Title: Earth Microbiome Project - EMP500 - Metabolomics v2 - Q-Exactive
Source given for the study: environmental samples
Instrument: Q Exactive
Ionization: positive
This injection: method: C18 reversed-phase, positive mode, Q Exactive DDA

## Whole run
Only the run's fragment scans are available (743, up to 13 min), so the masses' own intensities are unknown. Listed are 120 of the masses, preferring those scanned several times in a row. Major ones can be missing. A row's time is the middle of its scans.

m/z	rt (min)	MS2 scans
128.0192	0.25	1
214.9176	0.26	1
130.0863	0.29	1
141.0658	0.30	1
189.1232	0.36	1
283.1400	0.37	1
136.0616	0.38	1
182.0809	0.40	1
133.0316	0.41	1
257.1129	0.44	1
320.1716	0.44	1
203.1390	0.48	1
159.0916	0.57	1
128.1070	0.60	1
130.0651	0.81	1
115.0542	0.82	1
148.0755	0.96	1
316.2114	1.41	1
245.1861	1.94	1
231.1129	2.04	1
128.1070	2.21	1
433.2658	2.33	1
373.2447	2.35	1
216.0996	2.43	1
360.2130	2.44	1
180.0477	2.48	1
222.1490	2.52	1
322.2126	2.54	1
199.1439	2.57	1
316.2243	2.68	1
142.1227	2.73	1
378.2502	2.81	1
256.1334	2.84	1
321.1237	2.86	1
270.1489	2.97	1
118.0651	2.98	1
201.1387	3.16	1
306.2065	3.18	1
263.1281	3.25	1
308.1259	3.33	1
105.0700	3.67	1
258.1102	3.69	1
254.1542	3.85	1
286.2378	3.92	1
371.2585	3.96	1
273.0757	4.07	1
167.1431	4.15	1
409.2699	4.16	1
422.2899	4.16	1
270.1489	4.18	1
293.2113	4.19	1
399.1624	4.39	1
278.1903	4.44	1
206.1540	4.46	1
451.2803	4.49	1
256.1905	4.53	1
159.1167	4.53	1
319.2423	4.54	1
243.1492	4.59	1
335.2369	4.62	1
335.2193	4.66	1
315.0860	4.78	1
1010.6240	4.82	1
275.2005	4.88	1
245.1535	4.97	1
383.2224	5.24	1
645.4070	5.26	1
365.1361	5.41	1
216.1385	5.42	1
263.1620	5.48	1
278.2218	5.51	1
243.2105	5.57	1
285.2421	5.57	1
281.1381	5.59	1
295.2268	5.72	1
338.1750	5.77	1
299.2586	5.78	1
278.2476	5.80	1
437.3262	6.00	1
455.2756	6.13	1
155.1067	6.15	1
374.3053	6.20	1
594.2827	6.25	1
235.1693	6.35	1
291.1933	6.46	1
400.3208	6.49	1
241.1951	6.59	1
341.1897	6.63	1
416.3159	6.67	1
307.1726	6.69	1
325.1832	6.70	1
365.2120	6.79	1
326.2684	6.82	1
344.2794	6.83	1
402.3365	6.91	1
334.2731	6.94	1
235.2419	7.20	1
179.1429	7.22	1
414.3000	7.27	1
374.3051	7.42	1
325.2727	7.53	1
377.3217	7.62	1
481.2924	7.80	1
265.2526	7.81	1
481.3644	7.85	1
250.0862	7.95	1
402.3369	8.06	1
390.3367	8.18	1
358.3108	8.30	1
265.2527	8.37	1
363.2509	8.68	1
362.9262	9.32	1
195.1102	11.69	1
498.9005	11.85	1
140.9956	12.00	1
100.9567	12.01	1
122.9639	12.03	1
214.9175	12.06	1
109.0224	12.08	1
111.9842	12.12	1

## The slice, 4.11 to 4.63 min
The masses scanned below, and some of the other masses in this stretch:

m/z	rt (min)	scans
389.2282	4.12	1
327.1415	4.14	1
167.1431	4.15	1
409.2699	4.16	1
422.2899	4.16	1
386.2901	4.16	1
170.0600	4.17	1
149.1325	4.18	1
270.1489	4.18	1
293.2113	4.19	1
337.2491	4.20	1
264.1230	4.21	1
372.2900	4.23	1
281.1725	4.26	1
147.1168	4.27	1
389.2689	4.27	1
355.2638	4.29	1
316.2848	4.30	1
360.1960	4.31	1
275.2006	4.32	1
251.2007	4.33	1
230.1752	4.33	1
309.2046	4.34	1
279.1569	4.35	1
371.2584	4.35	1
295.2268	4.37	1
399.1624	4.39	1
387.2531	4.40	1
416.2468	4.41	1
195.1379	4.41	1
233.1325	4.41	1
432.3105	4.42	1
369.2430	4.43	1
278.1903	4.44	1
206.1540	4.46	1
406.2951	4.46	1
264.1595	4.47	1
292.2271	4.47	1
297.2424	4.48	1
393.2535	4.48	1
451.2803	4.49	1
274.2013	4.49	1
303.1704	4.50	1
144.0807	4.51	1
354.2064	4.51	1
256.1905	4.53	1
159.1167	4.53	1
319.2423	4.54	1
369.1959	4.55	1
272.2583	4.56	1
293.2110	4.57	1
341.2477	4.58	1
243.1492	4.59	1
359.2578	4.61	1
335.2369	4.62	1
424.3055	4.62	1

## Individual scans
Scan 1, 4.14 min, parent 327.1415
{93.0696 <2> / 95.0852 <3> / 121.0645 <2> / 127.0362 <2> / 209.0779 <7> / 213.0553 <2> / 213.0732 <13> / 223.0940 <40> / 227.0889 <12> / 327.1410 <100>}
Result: Ion C14H24NaO7+, likely [M+Na]+ of C14H24O7; structure open.
Peaks: 327.1410 C14H24NaO7+ (precursor); 227.0889 C9H16NaO5+ loss of C5H8O2; 223.0940 C10H16NaO4+ loss of C4H8O3; 213.0732 C8H14NaO5+ loss of C6H10O2; 209.0779 C9H14NaO4+ loss of C5H10O3; 127.0362 C4H8NaO3+; 121.0645 C8H9O+; 95.0852 C7H11+; 93.0696 C7H9+
Candidates for C14H24O7 [M+Na]+, with the chance of each: CCOC(=O)CC(C)OC(=O)CC(C)OC(=O)CC(C)O (0.23); 6-[4-(4-hydroxybutanoyloxy)butanoyloxy]hexanoic acid, O=C(O)CCCCCOC(=O)CCCOC(=O)CCCO (0.03); other (0.74)

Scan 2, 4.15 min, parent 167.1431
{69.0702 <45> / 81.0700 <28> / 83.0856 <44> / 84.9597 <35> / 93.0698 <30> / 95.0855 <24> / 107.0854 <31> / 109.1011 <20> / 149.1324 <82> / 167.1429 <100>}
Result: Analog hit: Citronellic acid | CC(C)=CCCC(C)CC(=O)O | [M+H-H2O]+ | delta +14.0157 | +CH2. Ion formula C11H19O+. Likely change: one more CH2 (methylated form or homolog).
Peaks: 167.1429 C11H19O+ (precursor); 149.1324 C11H17+ loss of H2O; 109.1011 C8H13+ loss of C3H6O; 107.0854 C8H11+ loss of C3H8O; 95.0855 C7H11+ loss of C4H8O; 93.0698 C7H9+ loss of C4H10O; 83.0856 C6H11+ loss of C5H8O; 81.0700 C6H9+ loss of C5H10O; 69.0702 C5H9+ loss of C6H10O

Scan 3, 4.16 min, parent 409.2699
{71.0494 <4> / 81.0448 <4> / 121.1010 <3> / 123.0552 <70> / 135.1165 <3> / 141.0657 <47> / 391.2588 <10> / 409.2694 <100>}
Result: Tentative composition C22H37N2O5+.
Peaks: 409.2694 C22H37N2O5+ (precursor); 391.2588 C22H35N2O4+ loss of H2O; 141.0657 C6H9N2O2+; 135.1165 C10H15+; 123.0552 C6H7N2O+; 121.1010 C9H13+; 81.0448 C4H5N2+; 71.0494 C4H7O+

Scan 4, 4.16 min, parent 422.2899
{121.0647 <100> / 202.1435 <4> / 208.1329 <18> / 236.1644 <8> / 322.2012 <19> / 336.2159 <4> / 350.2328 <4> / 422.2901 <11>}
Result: Composition C24H40NO5+; not identified further.
Peaks: 422.2901 C24H40NO5+ (precursor); 350.2328 C20H32NO4+ loss of C4H8O; 336.2159 C19H30NO4+ loss of C5H10O; 322.2012 C18H28NO4+ loss of C6H12O; 236.1644 C14H22NO2+ loss of C10H18O3; 208.1329 C12H18NO2+; 202.1435 C10H20NO3+; 121.0647 C8H9O+

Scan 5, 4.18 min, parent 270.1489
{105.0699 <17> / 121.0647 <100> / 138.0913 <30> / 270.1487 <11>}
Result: C17H19NO2, seen as [M+H]+: FA 9:4 amide of tyramine. Compound class: N-acyl amide.
Peaks: 270.1487 C17H20NO2+ (precursor); 138.0913 C8H12NO+ loss of C9H8O; 121.0647 C8H9O+ loss of C9H11NO; 105.0699 C8H9+ loss of C9H11NO2

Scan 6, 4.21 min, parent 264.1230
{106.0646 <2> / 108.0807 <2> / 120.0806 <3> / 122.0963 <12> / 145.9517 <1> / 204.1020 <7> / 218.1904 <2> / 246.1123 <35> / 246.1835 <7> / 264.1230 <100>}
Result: Composition C14H18NO4+; not identified further.
Peaks: 264.1230 C14H18NO4+ (precursor); 246.1123 C14H16NO3+ loss of H2O; 204.1020 C12H14NO2+ loss of C2H4O2; 122.0963 C8H12N+ loss of C6H6O4; 120.0806 C8H10N+ loss of C6H8O4; 108.0807 C7H10N+ loss of C7H8O4; 106.0646 C7H8N+ loss of C7H10O4

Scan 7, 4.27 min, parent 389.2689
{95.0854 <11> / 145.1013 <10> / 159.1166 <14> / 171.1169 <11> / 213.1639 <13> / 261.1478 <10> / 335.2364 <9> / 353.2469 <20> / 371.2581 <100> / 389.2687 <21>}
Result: Tentative composition C24H37O4+. Another ion of the same compound would help confirm this.
Peaks: 389.2687 C24H37O4+ (precursor); 371.2581 C24H35O3+ loss of H2O; 353.2469 C24H33O2+ loss of 2 H2O; 335.2364 C24H31O+ loss of 3 H2O; 261.1478 C16H21O3+ loss of C8H16O; 213.1639 C16H21+ loss of C8H16O4; 171.1169 C13H15+; 159.1166 C12H15+; 145.1013 C11H13+; 95.0854 C7H11+

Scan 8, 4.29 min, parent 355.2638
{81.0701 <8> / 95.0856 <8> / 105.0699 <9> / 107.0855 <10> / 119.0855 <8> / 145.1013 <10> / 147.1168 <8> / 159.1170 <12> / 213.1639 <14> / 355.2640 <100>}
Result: Composition C24H35O2+; not identified further.
Peaks: 355.2640 C24H35O2+ (precursor); 213.1639 C16H21+ loss of C8H14O2; 159.1170 C12H15+ loss of C12H20O2; 147.1168 C11H15+; 145.1013 C11H13+; 119.0855 C9H11+; 107.0855 C8H11+; 105.0699 C8H9+; 95.0856 C7H11+; 81.0701 C6H9+

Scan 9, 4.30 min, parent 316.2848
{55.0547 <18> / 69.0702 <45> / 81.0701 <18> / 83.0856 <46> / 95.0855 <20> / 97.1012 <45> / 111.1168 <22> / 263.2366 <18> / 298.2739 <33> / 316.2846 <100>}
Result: Composition C18H38NO3+; not identified further.
Peaks: 316.2846 C18H38NO3+ (precursor); 298.2739 C18H36NO2+ loss of H2O; 263.2366 C18H31O+ loss of 2 H2O + NH3; 111.1168 C8H15+; 97.1012 C7H13+; 95.0855 C7H11+; 83.0856 C6H11+; 81.0701 C6H9+; 69.0702 C5H9+; 55.0547 C4H7+

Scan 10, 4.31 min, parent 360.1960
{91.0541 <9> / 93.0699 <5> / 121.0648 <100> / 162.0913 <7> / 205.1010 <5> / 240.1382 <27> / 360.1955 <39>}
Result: Ion C24H26NO2+, likely [M+H]+ of C24H25NO2; structure open.
Peaks: 360.1955 C24H26NO2+ (precursor); 240.1382 C16H18NO+ loss of C8H8O; 205.1010 C16H13+ loss of C8H13NO2; 162.0913 C10H12NO+ loss of C14H14O; 121.0648 C8H9O+; 93.0699 C7H9+; 91.0541 C7H7+

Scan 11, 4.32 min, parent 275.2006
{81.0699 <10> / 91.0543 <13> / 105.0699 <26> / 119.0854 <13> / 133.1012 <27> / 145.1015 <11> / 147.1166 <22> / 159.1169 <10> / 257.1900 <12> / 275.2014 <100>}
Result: Composition C18H27O2+; not identified further. Class: Fatty Acyls.
Peaks: 275.2014 C18H27O2+ (precursor); 257.1900 C18H25O+ loss of H2O; 159.1169 C12H15+ loss of C6H12O2; 147.1166 C11H15+ loss of C7H12O2; 145.1015 C11H13+ loss of C7H14O2; 133.1012 C10H13+ loss of C8H14O2; 119.0854 C9H11+ loss of C9H16O2; 105.0699 C8H9+ loss of C10H18O2; 91.0543 C7H7+ loss of C11H20O2; 81.0699 C6H9+ loss of C12H18O2

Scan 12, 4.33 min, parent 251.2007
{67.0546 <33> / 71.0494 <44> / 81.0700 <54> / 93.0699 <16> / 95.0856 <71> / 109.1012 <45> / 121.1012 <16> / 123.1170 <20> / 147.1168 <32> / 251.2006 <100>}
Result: Composition C16H27O2+; not identified further.
Peaks: 251.2006 C16H27O2+ (precursor); 147.1168 C11H15+ loss of C5H12O2; 123.1170 C9H15+ loss of C7H12O2; 121.1012 C9H13+ loss of C7H14O2; 109.1012 C8H13+ loss of C8H14O2; 95.0856 C7H11+ loss of C9H16O2; 93.0699 C7H9+ loss of C9H18O2; 81.0700 C6H9+ loss of C10H18O2; 71.0494 C4H7O+ loss of C12H20O; 67.0546 C5H7+ loss of C11H20O2

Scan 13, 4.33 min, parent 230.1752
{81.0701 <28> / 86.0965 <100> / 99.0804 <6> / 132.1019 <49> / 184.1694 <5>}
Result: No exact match. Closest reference: Leu-C7:0, CCCCCCC(=O)NC(CC(C)C)C(=O)O ([M+H]+ 244.1907), shifted by -14.0157 (-CH2). Likely C12H23NO3, observed as [M+H]+. Likely change: one CH2 fewer (demethylated form or lower homolog). The scaffold is a hypothesis.
Peaks: 184.1694 C11H22NO+ loss of CH2O2; 132.1019 C6H14NO2+ loss of C6H10O; 99.0804 C6H11O+ loss of C6H13NO2; 86.0965 C5H12N+ loss of C7H12O3; 81.0701 C6H9+ loss of C6H15NO3

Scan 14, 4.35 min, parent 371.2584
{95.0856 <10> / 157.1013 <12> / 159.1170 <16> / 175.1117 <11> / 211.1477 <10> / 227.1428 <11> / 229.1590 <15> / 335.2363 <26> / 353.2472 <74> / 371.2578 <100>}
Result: Composition C24H35O3+; not identified further. Class: Steroids and steroid derivatives.
Peaks: 371.2578 C24H35O3+ (precursor); 353.2472 C24H33O2+ loss of H2O; 335.2363 C24H31O+ loss of 2 H2O; 229.1590 C16H21O+ loss of C8H14O2; 227.1428 C16H19O+ loss of C8H16O2; 211.1477 C16H19+ loss of C8H16O3; 175.1117 C12H15O+ loss of C12H20O2; 159.1170 C12H15+; 157.1013 C12H13+; 95.0856 C7H11+

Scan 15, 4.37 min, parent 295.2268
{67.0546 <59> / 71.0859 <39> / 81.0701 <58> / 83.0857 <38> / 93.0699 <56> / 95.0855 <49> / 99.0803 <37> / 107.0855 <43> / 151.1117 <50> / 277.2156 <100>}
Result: Composition C18H31O3+; not identified further.
Peaks: 277.2156 C18H29O2+ loss of H2O; 151.1117 C10H15O+ loss of C8H16O2; 107.0855 C8H11+ loss of C10H20O3; 99.0803 C6H11O+ loss of C12H20O2; 95.0855 C7H11+; 93.0699 C7H9+; 83.0857 C6H11+; 81.0701 C6H9+; 71.0859 C5H11+; 67.0546 C5H7+

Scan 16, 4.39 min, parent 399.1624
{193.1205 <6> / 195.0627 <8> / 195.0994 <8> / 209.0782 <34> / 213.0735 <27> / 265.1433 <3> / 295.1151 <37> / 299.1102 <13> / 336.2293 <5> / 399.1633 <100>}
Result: Ion C17H28NaO9+, likely [M+Na]+ of C17H28O9; structure open. Class: Carboxylic acids and derivatives.
Peaks: 399.1633 C17H28NaO9+ (precursor); 299.1102 C12H20NaO7+ loss of C5H8O2; 295.1151 C13H20NaO6+ loss of C4H8O3; 265.1433 C15H21O4+; 213.0735 C8H14NaO5+ loss of C9H14O4; 209.0782 C9H14NaO4+ loss of C8H14O5; 195.0994 C9H16NaO3+; 195.0627 C8H12NaO4+; 193.1205 C10H18NaO2+
Candidates for C17H28O9 [M+Na]+, with the chance of each: COC(=O)CC(C)OC(=O)CC(C)OC(=O)CC(C)OC(=O)CC(C)O (in silico) (0.20); other (0.80)

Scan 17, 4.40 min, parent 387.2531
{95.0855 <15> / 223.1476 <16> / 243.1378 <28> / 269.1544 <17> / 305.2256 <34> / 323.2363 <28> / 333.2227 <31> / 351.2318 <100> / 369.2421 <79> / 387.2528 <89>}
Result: Composition C24H35O4+; not identified further. Class: Steroids and steroid derivatives.
Peaks: 387.2528 C24H35O4+ (precursor); 369.2421 C24H33O3+ loss of H2O; 351.2318 C24H31O2+ loss of 2 H2O; 323.2363 C23H31O+ loss of CH2O2 + H2O; 305.2256 C23H29+; 269.1544 C18H21O2+ loss of C6H14O2; 243.1378 C16H19O2+ loss of C8H16O2; 223.1476 C17H19+ loss of C7H16O4; 95.0855 C7H11+

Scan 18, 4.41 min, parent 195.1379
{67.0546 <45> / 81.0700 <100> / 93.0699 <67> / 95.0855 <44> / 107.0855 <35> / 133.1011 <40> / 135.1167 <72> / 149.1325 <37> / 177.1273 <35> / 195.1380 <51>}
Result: Composition C12H19O2+; not identified further.
Peaks: 195.1380 C12H19O2+ (precursor); 177.1273 C12H17O+ loss of H2O; 149.1325 C11H17+ loss of CH2O2; 135.1167 C10H15+ loss of C2H4O2; 133.1011 C10H13+ loss of C2H6O2; 107.0855 C8H11+ loss of C4H8O2; 95.0855 C7H11+ loss of C5H8O2; 93.0699 C7H9+ loss of C5H10O2; 81.0700 C6H9+ loss of C6H10O2; 67.0546 C5H7+ loss of C7H12O2

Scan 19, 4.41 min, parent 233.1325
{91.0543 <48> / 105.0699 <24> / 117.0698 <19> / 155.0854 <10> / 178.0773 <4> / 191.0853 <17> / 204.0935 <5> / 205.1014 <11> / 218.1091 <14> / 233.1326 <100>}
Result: Composition C18H17+; not identified further.
Peaks: 233.1326 C18H17+ (precursor); 218.1091 C17H14+•; 205.1014 C16H13+ loss of C2H4; 204.0935 C16H12+•; 191.0853 C15H11+ loss of C3H6; 155.0854 C12H11+ loss of C6H6; 117.0698 C9H9+ loss of C9H8; 105.0699 C8H9+ loss of C10H8; 91.0543 C7H7+ loss of C11H10

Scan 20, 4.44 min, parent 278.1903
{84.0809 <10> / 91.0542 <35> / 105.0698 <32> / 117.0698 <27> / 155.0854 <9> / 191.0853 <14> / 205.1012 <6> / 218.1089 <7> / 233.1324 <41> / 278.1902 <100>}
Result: Amitriptyline, C20H23N, [M+H]+, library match (level 2). SMILES C1Cc2ccccc2C(=CCCN(C)C)c2ccccc21.
Peaks: 278.1902 C20H24N+ (precursor); 233.1324 C18H17+ loss of C2H7N; 218.1089 C17H14+•; 205.1012 C16H13+ (piece *C=C1c2ccccc2CCc2ccccc21); 191.0853 C15H11+ loss of C5H13N; 155.0854 C12H11+ loss of C8H13N; 117.0698 C9H9+ loss of C11H15N; 105.0698 C8H9+ loss of C12H15N; 91.0542 C7H7+ benzyl/tropylium; 84.0809 C5H10N+ loss of C15H14

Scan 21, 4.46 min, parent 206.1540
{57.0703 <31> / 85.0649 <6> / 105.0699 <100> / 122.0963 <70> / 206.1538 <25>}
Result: Composition C13H20NO+; not identified further. Class: Fatty Acyls.
Peaks: 206.1538 C13H20NO+ (precursor); 122.0963 C8H12N+ loss of C5H8O; 105.0699 C8H9+ loss of C5H11NO; 85.0649 C5H9O+ loss of C8H11N; 57.0703 C4H9+ loss of C9H11NO

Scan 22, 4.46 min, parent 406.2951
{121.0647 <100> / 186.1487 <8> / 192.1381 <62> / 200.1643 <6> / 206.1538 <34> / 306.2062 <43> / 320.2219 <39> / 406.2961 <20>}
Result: Composition C24H40NO4+; not identified further.
Peaks: 406.2961 C24H40NO4+ (precursor); 320.2219 C19H30NO3+ loss of C5H10O; 306.2062 C18H28NO3+ loss of C6H12O; 206.1538 C13H20NO+; 200.1643 C11H22NO2+; 192.1381 C12H18NO+; 186.1487 C10H20NO2+; 121.0647 C8H9O+

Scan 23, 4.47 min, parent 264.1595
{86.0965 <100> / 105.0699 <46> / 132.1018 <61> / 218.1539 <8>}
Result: Ion C15H22NO3+, likely [M+H]+ of C15H21NO3; structure open. Class: Carboxylic acids and derivatives.
Peaks: 218.1539 C14H20NO+ loss of CH2O2; 132.1018 C6H14NO2+ loss of C9H8O; 105.0699 C8H9+ loss of C7H13NO3; 86.0965 C5H12N+ loss of C10H10O3

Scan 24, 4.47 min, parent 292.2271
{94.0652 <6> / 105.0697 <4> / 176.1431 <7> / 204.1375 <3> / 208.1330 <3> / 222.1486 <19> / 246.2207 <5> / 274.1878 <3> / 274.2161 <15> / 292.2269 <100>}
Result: Composition C18H30NO2+; not identified further.
Peaks: 292.2269 C18H30NO2+ (precursor); 274.2161 C18H28NO+ loss of H2O; 246.2207 C17H28N+ loss of CH2O2; 222.1486 C13H20NO2+ loss of C5H10; 208.1330 C12H18NO2+ loss of C6H12; 204.1375 C13H18NO+ loss of C5H12O; 176.1431 C12H18N+ loss of C6H12O2; 105.0697 C8H9+ loss of C10H21NO2; 94.0652 C6H8N+ loss of C12H22O2

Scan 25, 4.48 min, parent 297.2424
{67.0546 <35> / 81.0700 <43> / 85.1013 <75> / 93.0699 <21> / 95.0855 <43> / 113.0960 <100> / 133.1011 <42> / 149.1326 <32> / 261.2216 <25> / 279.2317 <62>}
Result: Ion C18H33O3+, likely [M+H]+ of C18H32O3; structure open. Class: Fatty Acyls.
Peaks: 279.2317 C18H31O2+ loss of H2O; 261.2216 C18H29O+ loss of 2 H2O; 149.1326 C11H17+ loss of C7H16O3; 133.1011 C10H13+; 113.0960 C7H13O+ loss of C11H20O2; 95.0855 C7H11+; 93.0699 C7H9+; 85.1013 C6H13+; 81.0700 C6H9+; 67.0546 C5H7+

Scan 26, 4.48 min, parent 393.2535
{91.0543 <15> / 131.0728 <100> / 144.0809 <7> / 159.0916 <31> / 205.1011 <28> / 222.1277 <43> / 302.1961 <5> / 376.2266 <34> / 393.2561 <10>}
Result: Composition C25H33N2O2+; not identified further.
Peaks: 393.2561 C25H33N2O2+ (precursor); 376.2266 C25H30NO2+ loss of NH3; 222.1277 C16H16N+ loss of C9H17NO2; 205.1011 C16H13+ loss of C9H20N2O2; 159.0916 C10H11N2+; 144.0809 C10H10N+; 131.0728 C9H9N+•; 91.0543 C7H7+

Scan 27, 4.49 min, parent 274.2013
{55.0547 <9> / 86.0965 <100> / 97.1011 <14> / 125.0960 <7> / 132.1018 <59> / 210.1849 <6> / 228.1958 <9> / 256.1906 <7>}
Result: Level 3: related to the [M+H]+ ion of 3-hydroxylauroyl leucine, CCCCCCCCCC(O)CC(=O)NC(CC(C)C)C(=O)O, with -C4H8 (-56.0626 Da). Ion C14H28NO4+, neutral C14H27NO4. Suggests C4H8 fewer (shorter chain).
Peaks: 256.1906 C14H26NO3+ loss of H2O; 228.1958 C13H26NO2+ loss of CH2O2; 210.1849 C13H24NO+ loss of CH2O2 + H2O; 132.1018 C6H14NO2+ loss of C8H14O2; 125.0960 C8H13O+ loss of C6H15NO3; 97.1011 C7H13+ loss of C7H15NO4; 86.0965 C5H12N+ loss of C9H16O4; 55.0547 C4H7+

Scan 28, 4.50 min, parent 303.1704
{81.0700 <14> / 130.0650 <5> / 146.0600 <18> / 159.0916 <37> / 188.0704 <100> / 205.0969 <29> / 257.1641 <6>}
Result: Ion C17H23N2O3+, likely [M+H]+ of C17H22N2O3; structure open. Class: Carboxylic acids and derivatives.
Peaks: 257.1641 C16H21N2O+ loss of CH2O2; 205.0969 C11H13N2O2+ loss of C6H10O; 188.0704 C11H10NO2+ loss of C6H13NO; 159.0916 C10H11N2+ loss of C7H12O3; 146.0600 C9H8NO+ loss of C8H15NO2; 130.0650 C9H8N+ loss of C8H15NO3; 81.0700 C6H9+
Candidates for C17H22N2O3 [M+H]+, with the chance of each: 2-(hexanoylamino)-3-(1H-indol-3-yl)propanoic acid, CCCCCC(=O)NC(Cc1c[nH]c2ccccc12)C(=O)O (in silico) (0.09); 3-(1H-indol-3-yl)-2-(3-methylpentanoylamino)propanoic acid, CCC(C)CC(=O)NC(Cc1c[nH]c2ccccc12)C(=O)O (0.08); CC(C)C(C)C(=O)NC(Cc1c[nH]c2ccccc12)C(=O)O (0.07); other (0.76)

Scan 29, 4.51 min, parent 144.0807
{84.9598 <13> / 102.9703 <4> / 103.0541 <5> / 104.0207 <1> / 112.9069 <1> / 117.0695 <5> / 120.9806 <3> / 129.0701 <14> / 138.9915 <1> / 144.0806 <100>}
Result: Composition C10H10N+; not identified further.

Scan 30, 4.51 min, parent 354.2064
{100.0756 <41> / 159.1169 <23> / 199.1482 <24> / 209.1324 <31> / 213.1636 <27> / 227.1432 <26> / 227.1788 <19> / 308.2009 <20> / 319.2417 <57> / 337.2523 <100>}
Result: Tentative composition C22H28NO3+.
Peaks: 308.2009 C21H26NO+ loss of CH2O2; 227.1788 C17H23+ loss of C5H5NO3; 227.1432 C16H19O+ loss of C6H9NO2; 213.1636 C16H21+ loss of C6H7NO3; 209.1324 C16H17+ loss of C6H11NO3; 199.1482 C15H19+ loss of C7H9NO3; 159.1169 C12H15+ loss of C10H13NO3; 100.0756 C5H10NO+

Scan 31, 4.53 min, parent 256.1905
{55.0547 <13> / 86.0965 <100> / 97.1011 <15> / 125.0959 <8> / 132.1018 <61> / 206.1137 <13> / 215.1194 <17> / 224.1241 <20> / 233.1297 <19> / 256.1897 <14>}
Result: Appears at about the same time as scan 27, and together they fit one molecule, C14H27NO4, as [M+H]+ there and [M+H-H2O]+ here. That would make the ion C14H26NO3+.
Peaks: 256.1897 C14H26NO3+ (precursor); 132.1018 C6H14NO2+ loss of C8H12O; 125.0959 C8H13O+ loss of C6H13NO2; 97.1011 C7H13+ loss of C7H13NO3; 86.0965 C5H12N+ loss of C9H14O3; 55.0547 C4H7+

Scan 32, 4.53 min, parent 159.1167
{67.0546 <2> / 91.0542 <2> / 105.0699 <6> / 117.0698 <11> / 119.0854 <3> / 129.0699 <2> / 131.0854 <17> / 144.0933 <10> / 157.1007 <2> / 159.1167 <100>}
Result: Composition C12H15+; not identified further.
Peaks: 159.1167 C12H15+ (precursor); 144.0933 C11H12+•; 131.0854 C10H11+ loss of C2H4; 129.0699 C10H9+ loss of C2H6; 119.0854 C9H11+ loss of C3H4; 117.0698 C9H9+ loss of C3H6; 105.0699 C8H9+ loss of C4H6; 91.0542 C7H7+ loss of C5H8; 67.0546 C5H7+ loss of C7H8

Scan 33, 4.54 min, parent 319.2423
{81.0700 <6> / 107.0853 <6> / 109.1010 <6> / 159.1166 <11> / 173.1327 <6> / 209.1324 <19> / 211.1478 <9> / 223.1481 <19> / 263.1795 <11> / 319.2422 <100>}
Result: Tentative composition C24H31+.
Peaks: 319.2422 C24H31+ (precursor); 263.1795 C20H23+ loss of C4H8; 223.1481 C17H19+ loss of C7H12; 211.1478 C16H19+ loss of C8H12; 209.1324 C16H17+ loss of C8H14; 173.1327 C13H17+ loss of C11H14; 159.1166 C12H15+ loss of C12H16; 109.1010 C8H13+; 107.0853 C8H11+; 81.0700 C6H9+

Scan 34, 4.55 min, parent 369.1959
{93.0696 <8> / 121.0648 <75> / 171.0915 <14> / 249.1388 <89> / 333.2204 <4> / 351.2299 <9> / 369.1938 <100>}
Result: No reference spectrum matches. Tentative formulas, best first: C25H25N2O+ 0.89. Top candidate: [M+H]+ of C25H24N2O. If C25H25N2O+: assigned product ions: 249.1388 C17H17N2+, 171.0915 C11H11N2+, 121.0648 C8H9O+, 93.0696 C7H9+.

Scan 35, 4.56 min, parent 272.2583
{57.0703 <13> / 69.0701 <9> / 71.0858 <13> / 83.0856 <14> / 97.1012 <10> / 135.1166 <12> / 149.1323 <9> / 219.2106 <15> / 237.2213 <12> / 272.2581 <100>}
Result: Composition C16H34NO2+; not identified further. Class: Fatty Acyls.
Peaks: 272.2581 C16H34NO2+ (precursor); 237.2213 C16H29O+ loss of H2O + NH3; 219.2106 C16H27+ loss of 2 H2O + NH3; 149.1323 C11H17+; 135.1166 C10H15+; 97.1012 C7H13+ loss of C9H21NO2; 83.0856 C6H11+ loss of C10H23NO2; 71.0858 C5H11+; 69.0701 C5H9+; 57.0703 C4H9+

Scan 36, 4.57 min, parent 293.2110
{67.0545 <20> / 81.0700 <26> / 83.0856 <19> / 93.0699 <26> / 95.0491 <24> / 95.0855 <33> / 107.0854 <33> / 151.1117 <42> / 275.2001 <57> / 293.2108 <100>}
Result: Composition C18H29O3+; not identified further. Class: Fatty Acyls.
Peaks: 293.2108 C18H29O3+ (precursor); 275.2001 C18H27O2+ loss of H2O; 151.1117 C10H15O+ loss of C8H14O2; 107.0854 C8H11+ loss of C10H18O3; 95.0855 C7H11+ loss of C11H18O3; 95.0491 C6H7O+ loss of C12H22O2; 93.0699 C7H9+; 83.0856 C6H11+; 81.0700 C6H9+; 67.0545 C5H7+

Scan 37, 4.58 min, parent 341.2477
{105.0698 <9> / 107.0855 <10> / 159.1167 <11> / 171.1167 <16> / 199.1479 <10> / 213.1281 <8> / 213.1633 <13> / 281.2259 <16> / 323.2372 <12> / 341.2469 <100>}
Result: Composition C23H33O2+; not identified further. Class: Steroids and steroid derivatives. Possibly formed in the source.
Peaks: 341.2469 C23H33O2+ (precursor); 323.2372 C23H31O+ loss of H2O; 281.2259 C21H29+ loss of C2H4O2; 213.1633 C16H21+ loss of C7H12O2; 213.1281 C15H17O+ loss of C8H16O; 199.1479 C15H19+ loss of C8H14O2; 171.1167 C13H15+ loss of C10H18O2; 159.1167 C12H15+ loss of C11H18O2; 107.0855 C8H11+; 105.0698 C8H9+

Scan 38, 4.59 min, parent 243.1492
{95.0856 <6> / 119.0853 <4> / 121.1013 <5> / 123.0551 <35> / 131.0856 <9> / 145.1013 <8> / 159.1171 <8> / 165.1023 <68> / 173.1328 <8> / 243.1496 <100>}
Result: Ion C15H19N2O+, likely [M+H]+ of C15H18N2O; structure open.
Peaks: 243.1496 C15H19N2O+ (precursor); 173.1328 C13H17+ loss of C2H2N2O; 165.1023 C9H13N2O+ loss of C6H6; 159.1171 C12H15+ loss of C3H4N2O; 145.1013 C11H13+ loss of C4H6N2O; 131.0856 C10H11+ loss of C5H8N2O; 123.0551 C6H7N2O+ loss of C9H12; 121.1013 C9H13+ loss of C6H6N2O; 119.0853 C9H11+ loss of C6H8N2O; 95.0856 C7H11+ loss of C8H8N2O
Candidates for C15H18N2O [M+H]+, with the chance of each: 3-benzyl-6-(2-methylpropyl)-1H-pyrazin-2-one, CC(C)Cc1cnc(Cc2ccccc2)c(=O)[nH]1 (0.36); 6-benzyl-3-(2-methylpropyl)-1H-pyrazin-2-one, CC(C)Cc1ncc(Cc2ccccc2)[nH]c1=O (in silico) (0.03); other (0.61)

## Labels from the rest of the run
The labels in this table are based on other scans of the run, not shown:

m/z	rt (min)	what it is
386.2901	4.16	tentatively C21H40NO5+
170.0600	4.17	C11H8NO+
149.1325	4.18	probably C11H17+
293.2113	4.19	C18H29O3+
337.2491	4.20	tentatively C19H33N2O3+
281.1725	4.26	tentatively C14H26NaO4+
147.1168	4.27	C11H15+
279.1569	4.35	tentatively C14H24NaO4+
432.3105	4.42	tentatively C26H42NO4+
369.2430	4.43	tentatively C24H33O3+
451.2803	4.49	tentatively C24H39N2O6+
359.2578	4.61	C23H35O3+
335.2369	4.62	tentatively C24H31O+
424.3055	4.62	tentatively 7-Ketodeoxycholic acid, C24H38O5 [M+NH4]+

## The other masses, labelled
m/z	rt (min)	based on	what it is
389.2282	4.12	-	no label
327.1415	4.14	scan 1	probably C14H24O7 [M+Na]+
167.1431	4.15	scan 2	C11H19O+
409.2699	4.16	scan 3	tentatively C22H37N2O5+
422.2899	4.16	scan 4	C24H40NO5+
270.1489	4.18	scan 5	putatively FA 9:4 amide of tyramine, C17H19NO2 [M+H]+
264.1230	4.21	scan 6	C14H18NO4+
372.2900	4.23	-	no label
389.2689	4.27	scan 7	tentatively C24H37O4+
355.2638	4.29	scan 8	C24H35O2+
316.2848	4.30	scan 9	C18H38NO3+
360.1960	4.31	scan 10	probably C24H25NO2 [M+H]+
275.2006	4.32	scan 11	C18H27O2+
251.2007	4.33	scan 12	C16H27O2+
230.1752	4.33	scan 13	probably C12H23NO3 [M+H]+
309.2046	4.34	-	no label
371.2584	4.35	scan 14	C24H35O3+
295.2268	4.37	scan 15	C18H31O3+
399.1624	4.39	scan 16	probably C17H28O9 [M+Na]+
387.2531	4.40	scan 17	C24H35O4+
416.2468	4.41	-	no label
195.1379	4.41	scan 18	C12H19O2+
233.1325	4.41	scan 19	C18H17+
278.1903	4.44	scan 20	putatively Amitriptyline, C20H23N [M+H]+
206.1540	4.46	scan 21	C13H20NO+
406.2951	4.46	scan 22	C24H40NO4+
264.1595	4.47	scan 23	probably C15H21NO3 [M+H]+
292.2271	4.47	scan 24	C18H30NO2+
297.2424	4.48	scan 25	probably C18H32O3 [M+H]+
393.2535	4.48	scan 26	C25H33N2O2+
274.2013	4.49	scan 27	probably C14H27NO4 [M+H]+
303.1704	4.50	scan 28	probably C17H22N2O3 [M+H]+
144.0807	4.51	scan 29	probably C10H10N+
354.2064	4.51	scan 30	tentatively C22H28NO3+
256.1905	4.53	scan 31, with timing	probably [M+H-H2O]+ of the molecule that gives 274.2013 (C14H27NO4)
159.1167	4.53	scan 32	C12H15+
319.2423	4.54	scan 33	tentatively C24H31+
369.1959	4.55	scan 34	no label
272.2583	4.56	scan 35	C16H34NO2+
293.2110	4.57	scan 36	C18H29O3+
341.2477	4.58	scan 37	C23H33O2+
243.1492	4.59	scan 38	probably C15H18N2O [M+H]+

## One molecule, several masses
- At 4.49 min, 2 masses probably come from one molecule, C14H27NO4: 274.2013 [M+H]+ and 256.1905 [M+H-H2O]+.